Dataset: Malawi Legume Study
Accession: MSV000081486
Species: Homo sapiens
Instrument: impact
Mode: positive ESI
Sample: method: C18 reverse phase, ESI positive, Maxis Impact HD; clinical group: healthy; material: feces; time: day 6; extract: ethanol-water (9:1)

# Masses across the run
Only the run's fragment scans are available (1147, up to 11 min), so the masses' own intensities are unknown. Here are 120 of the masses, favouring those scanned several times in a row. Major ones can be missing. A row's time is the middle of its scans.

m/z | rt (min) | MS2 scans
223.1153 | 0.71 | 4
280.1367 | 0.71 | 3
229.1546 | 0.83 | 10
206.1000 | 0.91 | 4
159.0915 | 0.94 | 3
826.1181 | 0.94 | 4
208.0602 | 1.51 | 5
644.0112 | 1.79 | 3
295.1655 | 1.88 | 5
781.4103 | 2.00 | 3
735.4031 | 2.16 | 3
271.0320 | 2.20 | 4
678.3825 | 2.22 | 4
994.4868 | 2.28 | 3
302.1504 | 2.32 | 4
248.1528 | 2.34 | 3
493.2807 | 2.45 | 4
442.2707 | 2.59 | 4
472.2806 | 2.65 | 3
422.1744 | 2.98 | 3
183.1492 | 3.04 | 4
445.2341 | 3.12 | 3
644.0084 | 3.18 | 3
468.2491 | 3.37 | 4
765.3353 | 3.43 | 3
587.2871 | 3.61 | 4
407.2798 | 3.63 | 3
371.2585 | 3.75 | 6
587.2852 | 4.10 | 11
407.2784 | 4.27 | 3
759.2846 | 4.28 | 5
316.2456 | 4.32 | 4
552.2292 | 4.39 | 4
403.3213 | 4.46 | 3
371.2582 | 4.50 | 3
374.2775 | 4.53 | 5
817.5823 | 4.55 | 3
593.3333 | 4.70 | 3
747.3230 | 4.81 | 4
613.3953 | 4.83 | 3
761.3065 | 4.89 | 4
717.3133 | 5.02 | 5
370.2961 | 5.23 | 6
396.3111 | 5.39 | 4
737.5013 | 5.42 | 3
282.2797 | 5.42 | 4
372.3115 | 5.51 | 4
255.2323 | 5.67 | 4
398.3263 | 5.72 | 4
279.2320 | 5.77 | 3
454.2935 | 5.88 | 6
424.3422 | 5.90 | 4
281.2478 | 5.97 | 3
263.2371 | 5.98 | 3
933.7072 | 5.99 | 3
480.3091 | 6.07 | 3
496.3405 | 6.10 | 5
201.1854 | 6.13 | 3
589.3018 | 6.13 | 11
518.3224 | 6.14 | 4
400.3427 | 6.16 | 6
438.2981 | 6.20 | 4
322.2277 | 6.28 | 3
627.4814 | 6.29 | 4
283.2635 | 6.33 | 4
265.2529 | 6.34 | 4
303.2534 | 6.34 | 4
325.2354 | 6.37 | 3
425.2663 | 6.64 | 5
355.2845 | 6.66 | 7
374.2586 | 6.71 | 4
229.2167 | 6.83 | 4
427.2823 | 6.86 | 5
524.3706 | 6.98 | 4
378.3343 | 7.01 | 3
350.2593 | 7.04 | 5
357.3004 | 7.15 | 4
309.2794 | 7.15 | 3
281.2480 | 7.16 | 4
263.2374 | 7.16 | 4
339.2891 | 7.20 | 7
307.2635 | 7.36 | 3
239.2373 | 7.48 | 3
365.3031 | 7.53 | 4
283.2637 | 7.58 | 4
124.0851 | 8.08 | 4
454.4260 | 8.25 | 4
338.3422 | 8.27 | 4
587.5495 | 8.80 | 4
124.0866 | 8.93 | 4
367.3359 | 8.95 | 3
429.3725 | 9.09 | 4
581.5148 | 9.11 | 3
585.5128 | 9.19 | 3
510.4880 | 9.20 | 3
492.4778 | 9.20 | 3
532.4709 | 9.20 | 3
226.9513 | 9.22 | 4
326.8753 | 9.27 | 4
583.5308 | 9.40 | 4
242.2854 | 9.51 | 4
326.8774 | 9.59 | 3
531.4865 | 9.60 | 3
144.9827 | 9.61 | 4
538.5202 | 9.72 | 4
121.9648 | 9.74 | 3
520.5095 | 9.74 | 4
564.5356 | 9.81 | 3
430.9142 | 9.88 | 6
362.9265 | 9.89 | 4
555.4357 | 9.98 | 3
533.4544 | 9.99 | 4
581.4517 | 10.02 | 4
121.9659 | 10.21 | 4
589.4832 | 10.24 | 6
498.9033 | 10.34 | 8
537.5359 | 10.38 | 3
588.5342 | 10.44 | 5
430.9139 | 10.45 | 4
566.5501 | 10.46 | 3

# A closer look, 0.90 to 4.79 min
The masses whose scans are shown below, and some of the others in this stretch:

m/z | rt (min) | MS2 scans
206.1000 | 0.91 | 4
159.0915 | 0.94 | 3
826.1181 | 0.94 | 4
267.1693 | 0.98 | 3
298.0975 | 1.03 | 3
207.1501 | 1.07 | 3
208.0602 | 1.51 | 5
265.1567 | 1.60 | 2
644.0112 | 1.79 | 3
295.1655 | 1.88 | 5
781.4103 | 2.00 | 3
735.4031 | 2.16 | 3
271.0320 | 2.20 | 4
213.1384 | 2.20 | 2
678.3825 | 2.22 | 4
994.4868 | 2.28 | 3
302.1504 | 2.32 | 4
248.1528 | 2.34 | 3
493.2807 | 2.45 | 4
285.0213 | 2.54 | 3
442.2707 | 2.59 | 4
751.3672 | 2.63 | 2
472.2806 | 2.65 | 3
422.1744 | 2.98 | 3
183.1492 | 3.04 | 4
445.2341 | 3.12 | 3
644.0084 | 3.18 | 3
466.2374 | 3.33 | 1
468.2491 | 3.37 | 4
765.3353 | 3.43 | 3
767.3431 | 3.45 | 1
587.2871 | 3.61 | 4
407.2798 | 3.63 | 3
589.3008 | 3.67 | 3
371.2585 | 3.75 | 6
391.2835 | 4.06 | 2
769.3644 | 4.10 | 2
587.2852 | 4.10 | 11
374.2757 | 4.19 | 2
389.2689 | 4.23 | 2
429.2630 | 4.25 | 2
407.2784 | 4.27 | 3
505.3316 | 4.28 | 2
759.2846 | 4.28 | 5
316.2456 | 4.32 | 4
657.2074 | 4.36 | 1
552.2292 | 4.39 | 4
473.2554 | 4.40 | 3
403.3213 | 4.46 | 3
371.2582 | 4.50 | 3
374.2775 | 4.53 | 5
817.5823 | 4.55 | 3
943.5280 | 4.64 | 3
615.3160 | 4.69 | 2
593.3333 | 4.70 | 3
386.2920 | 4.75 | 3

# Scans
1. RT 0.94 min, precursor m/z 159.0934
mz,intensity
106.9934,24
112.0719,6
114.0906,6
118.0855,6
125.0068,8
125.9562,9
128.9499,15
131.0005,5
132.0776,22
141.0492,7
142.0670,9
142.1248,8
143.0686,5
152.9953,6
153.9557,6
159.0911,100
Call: Mass differences fit NH3 to 142.0670. Formula: undetermined. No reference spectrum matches.

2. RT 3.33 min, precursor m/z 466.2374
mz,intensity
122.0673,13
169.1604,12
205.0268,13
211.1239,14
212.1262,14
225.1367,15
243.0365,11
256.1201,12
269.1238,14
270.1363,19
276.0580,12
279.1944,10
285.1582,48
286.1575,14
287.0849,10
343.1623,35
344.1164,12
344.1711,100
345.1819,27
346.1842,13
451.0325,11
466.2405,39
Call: Formula: undetermined. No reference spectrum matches.

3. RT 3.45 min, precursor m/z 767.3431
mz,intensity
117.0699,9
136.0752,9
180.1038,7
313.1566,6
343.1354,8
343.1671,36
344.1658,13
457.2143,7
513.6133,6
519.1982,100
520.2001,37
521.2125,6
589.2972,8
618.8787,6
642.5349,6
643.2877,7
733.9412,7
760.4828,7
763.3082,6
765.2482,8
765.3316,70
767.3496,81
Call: Small ions: 136.0752 C8H10NO+, 117.0699 C9H9+. Formula: undetermined. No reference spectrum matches.

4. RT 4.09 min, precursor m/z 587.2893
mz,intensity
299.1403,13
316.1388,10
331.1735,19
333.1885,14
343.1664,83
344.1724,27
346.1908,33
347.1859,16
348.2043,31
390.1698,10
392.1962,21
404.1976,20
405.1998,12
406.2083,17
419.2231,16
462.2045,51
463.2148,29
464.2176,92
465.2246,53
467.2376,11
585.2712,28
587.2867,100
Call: Ion C33H39N4O6+, likely [M+H]+ of C33H38N4O6; structure open. (p = 0.88). Class: Tetrapyrroles and derivatives.
Annotated peaks: m/z 587.2867 C33H39N4O6+ precursor; m/z 467.2376 C26H33N3O5+•; m/z 462.2045 C31H28NO3+; m/z 406.2083 C21H30N2O6+•; m/z 405.1998 C21H29N2O6+; m/z 392.1962 C23H26N3O3+; m/z 390.1698 C24H24NO4+; m/z 348.2043 C22H26N3O+; m/z 347.1859 C21H23N4O+; m/z 346.1908 C22H24N3O+; m/z 331.1735 C14H25N3O6+•; m/z 299.1403 C20H17N3+•
Structure candidates for C33H38N4O6 [M+H]+, most likely first: C=CC1=C(C)C(Cc2[nH]c(C=c3[nH]c(=CC4=NC(=O)C(C)C4=CC)c(C)c3CCC(=O)O)c(CCC(=O)O)c2C)NC1=O, p=0.45; not listed, p=0.55

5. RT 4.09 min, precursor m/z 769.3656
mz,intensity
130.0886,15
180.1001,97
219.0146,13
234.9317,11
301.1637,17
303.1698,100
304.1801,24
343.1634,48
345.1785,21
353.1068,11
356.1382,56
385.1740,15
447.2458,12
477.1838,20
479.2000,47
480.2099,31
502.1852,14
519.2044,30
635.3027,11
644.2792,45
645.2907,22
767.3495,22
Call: Ion formula probably C39H53N4O12+. (p = 0.73). Class: Tetrapyrroles and derivatives. This scan alone may not settle the call.
Annotated peaks: m/z 644.2792 C32H42N3O11+; m/z 502.1852 C29H28NO7+; m/z 480.2099 C26H30N3O6+; m/z 479.2000 C23H31N2O9+; m/z 477.1838 C23H29N2O9+; m/z 447.2458 C24H35N2O6+; m/z 385.1740 C21H25N2O5+; m/z 356.1382 C22H18N3O2+; m/z 345.1785 C19H25N2O4+; m/z 343.1634 C19H23N2O4+; m/z 304.1801 C20H22N3+; m/z 303.1698 C17H23N2O3+; m/z 180.1001 C8H12N4O+•

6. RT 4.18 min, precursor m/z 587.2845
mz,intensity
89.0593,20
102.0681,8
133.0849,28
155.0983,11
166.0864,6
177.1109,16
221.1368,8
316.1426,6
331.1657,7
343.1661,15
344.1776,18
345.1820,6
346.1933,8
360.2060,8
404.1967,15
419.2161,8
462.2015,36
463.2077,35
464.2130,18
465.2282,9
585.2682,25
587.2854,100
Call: Ion C33H39N4O6+, likely [M+H]+ of C33H38N4O6; structure open. This scan alone may not settle the call. (p = 0.91).
Annotated peaks: m/z 587.2854 C33H39N4O6+ precursor; m/z 462.2015 C26H28N3O5+; m/z 419.2161 C22H31N2O6+; m/z 360.2060 C23H26N3O+; m/z 343.1661 C22H21N3O+•; m/z 331.1657 C21H21N3O+•; m/z 316.1426 C20H18N3O+; m/z 166.0864 C9H12NO2+
Structure candidates for C33H38N4O6 [M+H]+, most likely first: C=CC1=C(C)C(Cc2[nH]c(C=c3[nH]c(=CC4=NC(=O)C(C)C4=CC)c(C)c3CCC(=O)O)c(CCC(=O)O)c2C)NC1=O, p=0.42; not listed, p=0.58

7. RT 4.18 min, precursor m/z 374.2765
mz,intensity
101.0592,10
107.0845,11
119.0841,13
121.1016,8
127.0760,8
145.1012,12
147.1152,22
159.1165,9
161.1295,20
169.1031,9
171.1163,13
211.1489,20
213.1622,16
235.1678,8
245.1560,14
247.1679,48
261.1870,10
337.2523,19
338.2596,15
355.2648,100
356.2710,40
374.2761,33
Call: Small ions: 171.1163 C13H15+, 159.1165 C12H15+, 145.1012 C11H13+, 107.0845 C8H11+, 101.0592 C5H9O2+. Formula: undetermined. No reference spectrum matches.

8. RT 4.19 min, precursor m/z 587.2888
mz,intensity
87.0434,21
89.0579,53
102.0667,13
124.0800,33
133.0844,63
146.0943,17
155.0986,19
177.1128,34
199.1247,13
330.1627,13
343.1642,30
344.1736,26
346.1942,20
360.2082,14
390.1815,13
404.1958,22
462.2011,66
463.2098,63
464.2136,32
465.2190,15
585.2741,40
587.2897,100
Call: Small ions: 87.0434 C4H7O2+. Formula: undetermined. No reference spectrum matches.

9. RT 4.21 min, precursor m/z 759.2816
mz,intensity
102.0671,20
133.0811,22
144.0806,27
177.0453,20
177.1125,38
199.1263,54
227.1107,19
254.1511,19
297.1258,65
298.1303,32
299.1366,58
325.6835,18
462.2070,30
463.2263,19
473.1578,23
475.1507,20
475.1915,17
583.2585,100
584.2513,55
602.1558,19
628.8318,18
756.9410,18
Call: Ion formula probably C36H48NaO16+. This scan alone may not settle the call.

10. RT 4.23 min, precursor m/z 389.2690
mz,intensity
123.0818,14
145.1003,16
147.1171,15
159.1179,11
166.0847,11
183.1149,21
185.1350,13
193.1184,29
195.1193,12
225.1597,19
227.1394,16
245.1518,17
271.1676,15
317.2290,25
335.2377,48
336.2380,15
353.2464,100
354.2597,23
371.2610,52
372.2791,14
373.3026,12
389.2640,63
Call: Mass differences fit 2 H2O to 353.2464. Small ions: 145.1003 C11H13+. Formula: undetermined. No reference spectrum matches.

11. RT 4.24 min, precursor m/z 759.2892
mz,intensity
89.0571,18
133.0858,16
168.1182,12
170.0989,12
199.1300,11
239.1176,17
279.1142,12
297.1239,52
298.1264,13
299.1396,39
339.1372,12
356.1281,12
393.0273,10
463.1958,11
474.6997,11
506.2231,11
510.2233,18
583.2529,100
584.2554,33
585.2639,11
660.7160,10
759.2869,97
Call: Ion C39H43N4O12+, likely [M+H]+ of C39H42N4O12; structure open. This scan alone may not settle the call. (p = 0.80).
Annotated peaks: m/z 759.2869 C39H43N4O12+ precursor; m/z 583.2529 C33H35N4O6+; m/z 299.1396 C20H17N3+•; m/z 297.1239 C20H15N3+•; m/z 239.1176 C15H15N2O+; m/z 133.0858 C6H13O3+

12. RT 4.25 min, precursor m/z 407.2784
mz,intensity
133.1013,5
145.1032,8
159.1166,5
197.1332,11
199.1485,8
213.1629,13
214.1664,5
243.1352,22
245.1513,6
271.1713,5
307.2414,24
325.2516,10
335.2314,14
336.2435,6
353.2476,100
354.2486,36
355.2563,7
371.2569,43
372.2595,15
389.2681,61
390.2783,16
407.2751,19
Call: [M+H]+ of C24H38O5; best candidate, uncertain: 3-alpha-7-beta-12-keto, CC(CCC(=O)O)C1CCC2C3C(O)CC4CC(O)CCC4(C)C3CC(=O)C12C. (p = 0.56). Class: Steroids and steroid derivatives.
Annotated peaks: m/z 407.2751 C24H39O5+ precursor; m/z 389.2681 C24H37O4+; m/z 371.2569 C24H35O3+; m/z 353.2476 C24H33O2+; m/z 325.2516 C23H33O+; m/z 307.2414 C23H31+; m/z 213.1629 C16H21+; m/z 159.1166 C12H15+; m/z 133.1013 C10H13+
Structure candidates for C24H38O5 [M+H]+, most likely first: 3-alpha-7-beta-12-keto, CC(CCC(=O)O)C1CCC2C3C(O)CC4CC(O)CCC4(C)C3CC(=O)C12C, p=0.56; 3alpha,12beta-Dihydroxy-11-oxo-5beta-cholan-24-oic Acid, CC(CCC(=O)O)C1CCC2C3CCC4CC(O)CCC4(C)C3C(=O)C(O)C12C, p=0.05; CC(CCC(=O)O)C1CC(=O)C2C3CCC4CC(O)CCC4(C)C3CC(O)C12C, p=0.04; not listed, p=0.35

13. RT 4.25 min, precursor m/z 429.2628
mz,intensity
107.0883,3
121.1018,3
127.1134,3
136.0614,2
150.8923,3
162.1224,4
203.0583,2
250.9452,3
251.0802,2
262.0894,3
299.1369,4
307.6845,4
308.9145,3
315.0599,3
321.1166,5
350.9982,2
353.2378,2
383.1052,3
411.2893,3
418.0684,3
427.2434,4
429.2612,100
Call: Ion formula probably C24H38NaO5+. This scan alone may not settle the call.

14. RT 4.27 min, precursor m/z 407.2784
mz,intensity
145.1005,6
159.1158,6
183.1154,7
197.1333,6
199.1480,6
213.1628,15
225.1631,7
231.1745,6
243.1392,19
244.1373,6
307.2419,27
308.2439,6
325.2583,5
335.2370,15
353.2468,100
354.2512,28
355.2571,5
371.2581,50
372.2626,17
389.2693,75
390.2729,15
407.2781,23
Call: [M+H]+ of C24H38O5; best candidate, uncertain: 3-alpha-7-beta-12-keto, CC(CCC(=O)O)C1CCC2C3C(O)CC4CC(O)CCC4(C)C3CC(=O)C12C. (p = 0.57). Class: Steroids and steroid derivatives.
Annotated peaks: m/z 407.2781 C24H39O5+ precursor; m/z 371.2581 C24H35O3+; m/z 353.2468 C24H33O2+; m/z 335.2370 C24H31O+; m/z 307.2419 C23H31+; m/z 213.1628 C16H21+; m/z 199.1480 C15H19+; m/z 183.1154 C14H15+; m/z 159.1158 C12H15+; m/z 145.1005 C11H13+
Structure candidates for C24H38O5 [M+H]+, most likely first: 3-alpha-7-beta-12-keto, CC(CCC(=O)O)C1CCC2C3C(O)CC4CC(O)CCC4(C)C3CC(=O)C12C, p=0.57; 3alpha,12beta-Dihydroxy-11-oxo-5beta-cholan-24-oic Acid, CC(CCC(=O)O)C1CCC2C3CCC4CC(O)CCC4(C)C3C(=O)C(O)C12C, p=0.05; CC(CCC(=O)O)C1CC(=O)C2C3CCC4CC(O)CCC4(C)C3CC(O)C12C, p=0.04; not listed, p=0.34

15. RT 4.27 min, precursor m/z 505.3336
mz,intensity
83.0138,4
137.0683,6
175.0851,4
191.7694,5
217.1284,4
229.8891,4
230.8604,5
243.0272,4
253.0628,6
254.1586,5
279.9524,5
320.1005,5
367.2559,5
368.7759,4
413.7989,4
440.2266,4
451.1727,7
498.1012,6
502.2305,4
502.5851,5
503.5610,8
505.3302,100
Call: Ion formula probably C24H50NaO9+. Another ion of the same compound would help confirm this.

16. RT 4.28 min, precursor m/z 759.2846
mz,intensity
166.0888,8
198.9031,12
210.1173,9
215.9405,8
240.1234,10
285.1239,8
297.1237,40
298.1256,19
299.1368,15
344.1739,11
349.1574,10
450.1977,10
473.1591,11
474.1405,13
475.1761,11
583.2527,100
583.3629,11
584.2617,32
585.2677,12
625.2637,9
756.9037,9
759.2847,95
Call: Ion formula probably C36H48NaO16+. (p = 0.53).
Annotated peaks: m/z 759.2847 C36H48NaO16+ precursor; m/z 475.1761 C19H32NaO12+; m/z 473.1591 C19H30NaO12+; m/z 450.1977 C25H31NaO6+•; m/z 349.1574 C26H21O+; m/z 344.1739 C22H25NaO2+•; m/z 297.1237 C20H18NaO+; m/z 285.1239 C19H18NaO+

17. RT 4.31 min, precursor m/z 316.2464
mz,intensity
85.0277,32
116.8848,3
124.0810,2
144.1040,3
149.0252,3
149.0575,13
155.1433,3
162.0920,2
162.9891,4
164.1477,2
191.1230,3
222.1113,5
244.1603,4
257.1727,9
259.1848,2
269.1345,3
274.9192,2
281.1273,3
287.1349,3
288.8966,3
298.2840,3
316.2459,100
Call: Mass differences fit C3H9N to 257.1727. Small ions: 85.0277 C4H5O2+. Formula: undetermined. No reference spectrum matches.

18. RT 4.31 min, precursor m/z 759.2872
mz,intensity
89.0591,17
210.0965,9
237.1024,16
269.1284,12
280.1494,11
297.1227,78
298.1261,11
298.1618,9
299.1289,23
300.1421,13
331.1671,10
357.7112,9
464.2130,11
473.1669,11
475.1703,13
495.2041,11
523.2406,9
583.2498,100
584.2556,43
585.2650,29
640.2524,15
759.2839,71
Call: Ion C39H43N4O12+, likely [M+H]+ of C39H42N4O12; structure open. (p = 0.80). Class: Tetrapyrroles and derivatives. This scan alone may not settle the call.
Annotated peaks: m/z 759.2839 C39H43N4O12+ precursor; m/z 640.2524 C37H38NO9+; m/z 523.2406 C29H35N2O7+; m/z 475.1703 C23H27N2O9+; m/z 331.1671 C23H23O2+; m/z 300.1421 C14H22NO6+; m/z 297.1227 C17H17N2O3+; m/z 280.1494 C10H22N3O6+; m/z 269.1284 C16H17N2O2+; m/z 210.0965 C7H16NO6+; m/z 89.0591 C4H9O2+

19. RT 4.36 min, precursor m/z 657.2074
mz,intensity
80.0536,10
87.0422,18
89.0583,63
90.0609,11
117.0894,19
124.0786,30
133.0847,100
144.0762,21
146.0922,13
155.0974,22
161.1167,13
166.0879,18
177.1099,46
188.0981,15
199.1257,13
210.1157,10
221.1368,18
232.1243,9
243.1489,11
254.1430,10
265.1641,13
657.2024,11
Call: Small ions: 161.1167 C8H17O3+, 144.0762 C5H10N3O2+. Formula: undetermined. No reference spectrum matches.

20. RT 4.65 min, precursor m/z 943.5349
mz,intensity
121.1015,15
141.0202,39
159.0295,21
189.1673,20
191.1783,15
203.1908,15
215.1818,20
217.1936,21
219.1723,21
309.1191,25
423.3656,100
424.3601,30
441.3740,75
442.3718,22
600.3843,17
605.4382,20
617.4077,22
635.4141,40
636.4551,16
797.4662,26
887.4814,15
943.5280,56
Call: Ion formula probably C45H81O20+. What was isolated is the M+2 isotope of that ion.

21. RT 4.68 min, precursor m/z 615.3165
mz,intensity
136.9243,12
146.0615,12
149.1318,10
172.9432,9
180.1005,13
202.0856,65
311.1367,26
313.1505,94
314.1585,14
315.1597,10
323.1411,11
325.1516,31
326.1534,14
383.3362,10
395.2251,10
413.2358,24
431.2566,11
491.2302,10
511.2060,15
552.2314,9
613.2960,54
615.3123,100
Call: Ion C33H44N4NaO6+, likely [M+Na]+ of C33H44N4O6; structure open. (p = 0.87). Class: Tetrapyrroles and derivatives.
Annotated peaks: m/z 615.3123 C33H44N4NaO6+ precursor; m/z 511.2060 C30H32NaO6+; m/z 431.2566 C29H35O3+; m/z 413.2358 C17H34N4NaO6+; m/z 395.2251 C17H32N4NaO5+; m/z 325.1516 C17H22N2NaO3+; m/z 323.1411 C24H19O+; m/z 315.1597 C20H19N4+; m/z 314.1585 C15H24NO6+; m/z 202.0856 C12H12NO2+; m/z 180.1005 C10H14NO2+; m/z 149.1318 C11H17+
Structure candidates for C33H44N4O6 [M+Na]+, most likely first: CCC1=C(C)C(Cc2[nH]c(Cc3[nH]c(CC4NC(=O)C(CC)=C4C)c(C)c3CCC(=O)O)c(CCC(=O)O)c2C)NC1=O, p=0.27; Urobilinogen, CCC1=C(C)C(Cc2[nH]c(Cc3[nH]c(CC4NC(=O)C(C)=C4CC)c(C)c3CCC(=O)O)c(CCC(=O)O)c2C)NC1=O, p=0.26; not listed, p=0.47

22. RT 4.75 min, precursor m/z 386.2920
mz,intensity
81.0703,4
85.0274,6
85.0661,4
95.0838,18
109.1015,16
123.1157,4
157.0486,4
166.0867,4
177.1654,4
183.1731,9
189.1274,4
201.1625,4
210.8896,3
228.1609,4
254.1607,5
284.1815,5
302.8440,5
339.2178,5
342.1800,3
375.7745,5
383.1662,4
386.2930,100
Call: Small ions: 123.1157 C9H15+, 85.0274 C4H5O2+. Formula: undetermined. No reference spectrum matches.

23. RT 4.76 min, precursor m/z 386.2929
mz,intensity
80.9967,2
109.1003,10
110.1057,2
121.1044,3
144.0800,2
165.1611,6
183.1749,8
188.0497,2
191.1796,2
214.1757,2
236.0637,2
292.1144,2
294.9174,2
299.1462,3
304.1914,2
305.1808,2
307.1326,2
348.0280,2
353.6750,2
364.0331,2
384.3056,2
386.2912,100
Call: Small ions: 144.0800 C10H10N+, 109.1003 C8H13+. Formula: undetermined. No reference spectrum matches.

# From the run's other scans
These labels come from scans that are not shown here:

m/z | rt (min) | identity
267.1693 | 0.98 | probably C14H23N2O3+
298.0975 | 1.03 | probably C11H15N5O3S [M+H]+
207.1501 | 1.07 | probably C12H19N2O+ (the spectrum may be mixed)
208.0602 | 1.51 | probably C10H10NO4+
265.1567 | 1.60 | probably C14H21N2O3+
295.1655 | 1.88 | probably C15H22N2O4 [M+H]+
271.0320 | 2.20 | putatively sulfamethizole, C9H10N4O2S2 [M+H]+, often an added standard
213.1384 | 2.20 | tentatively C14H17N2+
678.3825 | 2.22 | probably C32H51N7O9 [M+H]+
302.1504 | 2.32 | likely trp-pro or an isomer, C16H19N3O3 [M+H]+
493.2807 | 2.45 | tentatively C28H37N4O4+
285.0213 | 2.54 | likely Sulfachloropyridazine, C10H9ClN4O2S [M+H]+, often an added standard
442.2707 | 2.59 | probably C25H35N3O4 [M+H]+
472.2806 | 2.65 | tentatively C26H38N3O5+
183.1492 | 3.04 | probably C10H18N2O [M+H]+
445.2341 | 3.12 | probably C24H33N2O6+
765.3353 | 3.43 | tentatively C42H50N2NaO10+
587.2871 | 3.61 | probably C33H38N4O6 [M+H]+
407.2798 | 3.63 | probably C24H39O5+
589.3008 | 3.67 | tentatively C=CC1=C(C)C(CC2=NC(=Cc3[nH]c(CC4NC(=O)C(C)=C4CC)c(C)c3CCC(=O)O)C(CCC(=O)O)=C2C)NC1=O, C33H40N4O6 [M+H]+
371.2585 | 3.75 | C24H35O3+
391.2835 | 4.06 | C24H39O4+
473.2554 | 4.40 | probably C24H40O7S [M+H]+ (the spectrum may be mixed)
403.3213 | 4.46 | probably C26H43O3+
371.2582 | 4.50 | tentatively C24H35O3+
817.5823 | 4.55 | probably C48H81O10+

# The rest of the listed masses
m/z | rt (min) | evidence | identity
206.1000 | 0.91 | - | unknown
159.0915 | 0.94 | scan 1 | unknown
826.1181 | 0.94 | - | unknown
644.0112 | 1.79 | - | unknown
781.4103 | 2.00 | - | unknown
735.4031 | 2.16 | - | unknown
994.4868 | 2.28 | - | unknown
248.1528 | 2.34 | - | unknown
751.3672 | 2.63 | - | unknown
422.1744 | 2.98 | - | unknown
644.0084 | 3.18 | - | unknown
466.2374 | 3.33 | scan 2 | unknown
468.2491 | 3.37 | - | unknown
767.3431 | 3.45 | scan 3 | unknown
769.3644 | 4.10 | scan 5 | tentatively C39H53N4O12+
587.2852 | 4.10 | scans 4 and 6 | probably C33H38N4O6 [M+H]+
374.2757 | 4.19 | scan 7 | unknown
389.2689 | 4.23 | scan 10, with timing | probably [M+H-H2O]+ of the molecule that gives 407.2784 (tentatively 3-alpha-7-beta-12-keto)
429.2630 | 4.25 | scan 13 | tentatively C24H38NaO5+
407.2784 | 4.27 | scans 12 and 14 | tentatively 3-alpha-7-beta-12-keto, C24H38O5 [M+H]+
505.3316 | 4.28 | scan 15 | tentatively C24H50NaO9+
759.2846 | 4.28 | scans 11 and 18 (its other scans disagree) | probably C39H42N4O12 [M+H]+
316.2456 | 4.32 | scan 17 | unknown
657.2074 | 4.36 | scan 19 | unknown
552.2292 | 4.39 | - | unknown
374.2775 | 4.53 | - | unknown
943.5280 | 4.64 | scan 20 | perhaps an isotope peak of C45H81O20+
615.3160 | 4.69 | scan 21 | probably C33H44N4O6 [M+Na]+
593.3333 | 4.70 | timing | probably [M+H]+ of the molecule that gives 615.3160 (C33H44N4O6)
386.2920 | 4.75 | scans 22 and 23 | unknown

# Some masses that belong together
- At 4.27 min, 2 masses probably come from one molecule, tentatively 3-alpha-7-beta-12-keto (C24H38O5): 407.2784 [M+H]+ and 389.2689 [M+H-H2O]+.
- At 4.69 min, 2 masses probably come from one molecule, C33H44N4O6: 615.3160 [M+Na]+ and 593.3333 [M+H]+.